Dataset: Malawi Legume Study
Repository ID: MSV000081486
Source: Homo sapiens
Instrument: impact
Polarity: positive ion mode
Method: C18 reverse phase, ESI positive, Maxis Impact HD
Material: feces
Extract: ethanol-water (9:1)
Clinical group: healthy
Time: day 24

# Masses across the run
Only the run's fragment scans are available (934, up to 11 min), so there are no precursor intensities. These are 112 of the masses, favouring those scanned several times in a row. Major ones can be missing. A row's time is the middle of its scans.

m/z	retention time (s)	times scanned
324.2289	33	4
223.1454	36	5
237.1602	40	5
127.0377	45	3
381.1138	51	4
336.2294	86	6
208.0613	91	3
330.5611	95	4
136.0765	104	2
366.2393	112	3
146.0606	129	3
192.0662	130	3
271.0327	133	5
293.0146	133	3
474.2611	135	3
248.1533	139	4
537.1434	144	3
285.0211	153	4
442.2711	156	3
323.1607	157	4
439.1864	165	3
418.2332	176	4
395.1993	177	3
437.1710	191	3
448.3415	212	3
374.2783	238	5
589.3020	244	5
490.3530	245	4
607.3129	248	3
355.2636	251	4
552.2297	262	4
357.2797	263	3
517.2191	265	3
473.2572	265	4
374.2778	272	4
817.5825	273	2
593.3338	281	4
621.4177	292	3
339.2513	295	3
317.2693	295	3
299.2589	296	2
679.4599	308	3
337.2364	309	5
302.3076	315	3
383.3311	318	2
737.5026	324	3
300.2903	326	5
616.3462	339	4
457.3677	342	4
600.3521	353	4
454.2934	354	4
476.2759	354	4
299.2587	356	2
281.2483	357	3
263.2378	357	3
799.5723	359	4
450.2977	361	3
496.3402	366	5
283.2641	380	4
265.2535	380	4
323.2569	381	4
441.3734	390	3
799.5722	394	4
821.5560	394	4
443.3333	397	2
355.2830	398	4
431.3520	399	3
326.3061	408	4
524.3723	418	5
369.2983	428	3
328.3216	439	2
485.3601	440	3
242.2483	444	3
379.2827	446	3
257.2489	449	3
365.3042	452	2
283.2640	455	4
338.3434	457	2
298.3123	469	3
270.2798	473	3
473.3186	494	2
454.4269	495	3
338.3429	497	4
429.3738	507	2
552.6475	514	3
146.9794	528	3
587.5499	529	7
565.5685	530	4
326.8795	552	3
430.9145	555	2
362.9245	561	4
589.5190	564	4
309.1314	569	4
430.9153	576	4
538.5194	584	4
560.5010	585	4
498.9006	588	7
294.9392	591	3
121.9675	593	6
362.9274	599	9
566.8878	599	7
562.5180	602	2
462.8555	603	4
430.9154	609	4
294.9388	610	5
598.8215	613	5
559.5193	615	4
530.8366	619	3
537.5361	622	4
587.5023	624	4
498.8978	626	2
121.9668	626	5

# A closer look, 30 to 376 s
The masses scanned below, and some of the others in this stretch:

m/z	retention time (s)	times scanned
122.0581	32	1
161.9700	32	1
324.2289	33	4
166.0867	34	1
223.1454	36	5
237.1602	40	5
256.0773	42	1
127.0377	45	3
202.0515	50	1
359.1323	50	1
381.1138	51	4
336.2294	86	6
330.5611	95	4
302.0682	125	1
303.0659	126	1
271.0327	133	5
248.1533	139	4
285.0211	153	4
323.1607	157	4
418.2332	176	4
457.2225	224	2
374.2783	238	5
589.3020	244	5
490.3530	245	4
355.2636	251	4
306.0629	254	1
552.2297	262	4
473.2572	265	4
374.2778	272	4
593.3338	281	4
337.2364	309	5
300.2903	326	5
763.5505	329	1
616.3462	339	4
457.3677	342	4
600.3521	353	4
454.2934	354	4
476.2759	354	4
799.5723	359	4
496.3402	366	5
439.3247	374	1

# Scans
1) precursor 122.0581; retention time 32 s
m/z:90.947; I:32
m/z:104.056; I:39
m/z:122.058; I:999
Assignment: Ion formula probably C5H9NNaO+. Another ion of the same compound would help confirm this.

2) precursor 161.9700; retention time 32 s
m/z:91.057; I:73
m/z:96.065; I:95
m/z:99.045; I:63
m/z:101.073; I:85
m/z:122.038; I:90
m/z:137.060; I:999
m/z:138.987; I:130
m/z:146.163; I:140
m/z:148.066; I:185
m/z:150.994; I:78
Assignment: Unknown.

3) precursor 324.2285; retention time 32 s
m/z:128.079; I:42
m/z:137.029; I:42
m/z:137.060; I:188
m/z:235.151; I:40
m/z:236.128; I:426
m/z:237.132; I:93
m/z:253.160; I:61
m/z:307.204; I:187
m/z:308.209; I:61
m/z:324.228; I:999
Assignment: Likely formula C17H29N3O3 ([M+H]+, ion C17H30N3O3+). (p = 0.73).
Annotated peaks: 137.060: C8H9O2+ | 236.128: C13H18NO3+ (C4H12N2 lost) | 324.228: precursor

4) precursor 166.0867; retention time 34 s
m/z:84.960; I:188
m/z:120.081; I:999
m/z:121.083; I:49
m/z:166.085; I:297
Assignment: Likely Phenylalanine, NC(Cc1ccccc1)C(=O)O (C9H11NO2, [M+H]+). (p = 0.88). Class: Carboxylic acids and derivatives. This scan alone may not settle the call.
Ranked candidates for C9H11NO2 [M+H]+: Phenylalanine, NC(Cc1ccccc1)C(=O)O (0.88) | other (0.12)
Annotated peaks: 120.081: C8H10N+ phenylalanine immonium | 166.085: precursor

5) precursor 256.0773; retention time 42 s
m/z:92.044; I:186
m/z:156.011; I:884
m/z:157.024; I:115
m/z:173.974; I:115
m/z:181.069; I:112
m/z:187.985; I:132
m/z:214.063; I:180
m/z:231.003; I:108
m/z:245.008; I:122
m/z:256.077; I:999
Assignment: Ion formula probably C10H14N3O3S+. This scan alone may not settle the call. (p = 0.67).
Ranked candidates for C10H13N3O3S [M+H]+: 4-amino-N-(5-oxopyrrolidin-3-yl)benzenesulfonamide, Nc1ccc(S(=O)(=O)NC2CNC(=O)C2)cc1 (0.06) | N'-(4-aminophenyl)sulfonyl-3-oxobutanimidamide, CC(=O)CC(N)=NS(=O)(=O)c1ccc(N)cc1 (0.05) | 4-amino-N-(5-methyl-2H-1,3-oxazol-3-yl)benzenesulfonamide, CC1=CN(NS(=O)(=O)c2ccc(N)cc2)CO1 (0.03) | other (0.86)
Annotated peaks: 156.011: C6H6NO2S+ | 256.077: precursor

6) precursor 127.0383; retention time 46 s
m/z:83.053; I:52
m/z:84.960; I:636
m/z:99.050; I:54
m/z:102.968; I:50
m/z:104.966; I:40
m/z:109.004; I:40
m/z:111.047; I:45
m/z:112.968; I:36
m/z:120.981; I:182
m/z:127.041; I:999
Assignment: Reads as inorganic or metal-containing ion. (p = 0.80)

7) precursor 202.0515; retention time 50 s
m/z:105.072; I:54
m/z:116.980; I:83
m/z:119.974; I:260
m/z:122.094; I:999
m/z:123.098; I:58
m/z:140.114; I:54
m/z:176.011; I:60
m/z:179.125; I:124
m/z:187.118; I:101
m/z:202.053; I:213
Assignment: Likely Cyclamate, O=S(=O)(O)NC1CCCCC1 (C6H13NO3S, [M+Na]+). (p = 0.86). Class: Organic sulfuric acids and derivatives. This scan alone may not settle the call.
Ranked candidates for C6H13NO3S [M+Na]+: Cyclamate, O=S(=O)(O)NC1CCCCC1 (0.86) | other (0.14)
Annotated peaks: 122.094: C6H13NNa+ (SO3 lost) | 202.053: precursor

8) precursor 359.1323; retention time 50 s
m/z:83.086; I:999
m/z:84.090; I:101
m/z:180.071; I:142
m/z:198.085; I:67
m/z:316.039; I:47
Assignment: Ion formula probably C12H27N2O6S2+. Another ion of the same compound would help confirm this. (p = 0.51).
Annotated peaks: 83.086: C6H11+

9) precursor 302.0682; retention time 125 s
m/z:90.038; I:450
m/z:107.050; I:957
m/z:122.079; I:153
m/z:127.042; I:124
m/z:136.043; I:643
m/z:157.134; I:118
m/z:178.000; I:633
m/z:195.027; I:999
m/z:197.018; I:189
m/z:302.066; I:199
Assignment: Fragments with one fitting formula: 107.050 C7H7O+.

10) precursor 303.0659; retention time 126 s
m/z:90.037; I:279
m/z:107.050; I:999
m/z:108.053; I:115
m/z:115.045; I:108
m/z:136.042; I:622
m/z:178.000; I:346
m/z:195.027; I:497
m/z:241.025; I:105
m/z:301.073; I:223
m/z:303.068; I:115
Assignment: Fragments with one fitting formula: 107.050 C7H7O+.

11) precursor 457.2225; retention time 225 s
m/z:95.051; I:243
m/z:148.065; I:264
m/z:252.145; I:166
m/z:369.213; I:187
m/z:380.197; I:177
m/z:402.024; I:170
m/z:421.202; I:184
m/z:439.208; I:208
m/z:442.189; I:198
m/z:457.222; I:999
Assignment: Ion formula probably C26H33O7+. This scan alone may not settle the call.

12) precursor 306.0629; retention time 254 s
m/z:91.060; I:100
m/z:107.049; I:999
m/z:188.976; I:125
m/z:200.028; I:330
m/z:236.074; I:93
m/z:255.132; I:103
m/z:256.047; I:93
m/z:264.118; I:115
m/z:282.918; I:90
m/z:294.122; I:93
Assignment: No confident match or formula.

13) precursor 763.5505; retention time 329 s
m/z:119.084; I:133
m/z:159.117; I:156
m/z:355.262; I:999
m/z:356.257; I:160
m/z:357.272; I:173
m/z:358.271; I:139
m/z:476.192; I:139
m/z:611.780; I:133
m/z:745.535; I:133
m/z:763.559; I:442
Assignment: Ion formula probably C48H75O7+. (p = 0.57).
Annotated peaks: 159.117: C12H15+ | 355.262: C24H35O2+ | 745.535: C48H73O6+ (H2O lost) | 763.559: precursor

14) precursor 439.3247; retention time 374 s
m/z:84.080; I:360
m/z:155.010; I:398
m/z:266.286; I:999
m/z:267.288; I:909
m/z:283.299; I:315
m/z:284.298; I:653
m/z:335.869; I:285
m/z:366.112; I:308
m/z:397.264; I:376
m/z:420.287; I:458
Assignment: Ion formula probably C25H44NO5+. The selected precursor is its M+1 isotope peak.

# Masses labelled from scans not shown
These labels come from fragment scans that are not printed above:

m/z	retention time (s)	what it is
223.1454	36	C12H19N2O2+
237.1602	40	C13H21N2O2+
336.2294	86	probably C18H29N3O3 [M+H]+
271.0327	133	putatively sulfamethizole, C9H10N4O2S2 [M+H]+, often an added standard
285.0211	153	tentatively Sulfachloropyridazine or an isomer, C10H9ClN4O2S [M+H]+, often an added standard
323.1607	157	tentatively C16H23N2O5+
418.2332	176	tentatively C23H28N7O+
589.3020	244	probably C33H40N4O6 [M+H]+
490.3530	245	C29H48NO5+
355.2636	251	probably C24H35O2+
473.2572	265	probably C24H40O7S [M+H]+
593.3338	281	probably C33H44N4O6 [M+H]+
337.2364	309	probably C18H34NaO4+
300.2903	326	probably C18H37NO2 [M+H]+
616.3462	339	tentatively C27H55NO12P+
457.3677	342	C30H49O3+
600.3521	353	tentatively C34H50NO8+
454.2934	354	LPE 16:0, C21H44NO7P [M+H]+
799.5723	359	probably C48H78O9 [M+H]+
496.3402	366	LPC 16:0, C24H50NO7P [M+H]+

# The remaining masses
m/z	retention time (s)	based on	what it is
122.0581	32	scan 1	tentatively C5H9NNaO+
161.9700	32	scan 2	unassigned
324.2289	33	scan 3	probably C17H29N3O3 [M+H]+
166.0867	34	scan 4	likely Phenylalanine, C9H11NO2 [M+H]+
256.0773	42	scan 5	tentatively C10H14N3O3S+
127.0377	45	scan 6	probably an inorganic or metal-containing ion
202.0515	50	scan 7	likely Cyclamate, C6H13NO3S [M+Na]+
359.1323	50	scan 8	tentatively C12H27N2O6S2+
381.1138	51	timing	probably [2M+Na]+ of the molecule that gives 202.0515 (likely Cyclamate)
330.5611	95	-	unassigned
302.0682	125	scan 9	unassigned
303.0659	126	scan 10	unassigned
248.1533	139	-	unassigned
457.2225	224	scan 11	tentatively C26H33O7+
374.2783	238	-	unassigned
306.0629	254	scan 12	unassigned
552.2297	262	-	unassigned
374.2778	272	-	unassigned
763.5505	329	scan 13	tentatively C48H75O7+
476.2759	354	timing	probably [M+Na]+ of the molecule that gives 454.2934 (LPE 16:0)
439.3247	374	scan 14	perhaps an isotope peak of C25H44NO5+

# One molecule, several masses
- At 50 s, 2 masses probably come from one molecule, likely Cyclamate (C6H13NO3S): 202.0515 [M+Na]+ and 381.1138 [2M+Na]+.
- At 354 s, 2 masses probably come from one molecule, LPE 16:0 (C21H44NO7P): 454.2934 [M+H]+ and 476.2759 [M+Na]+.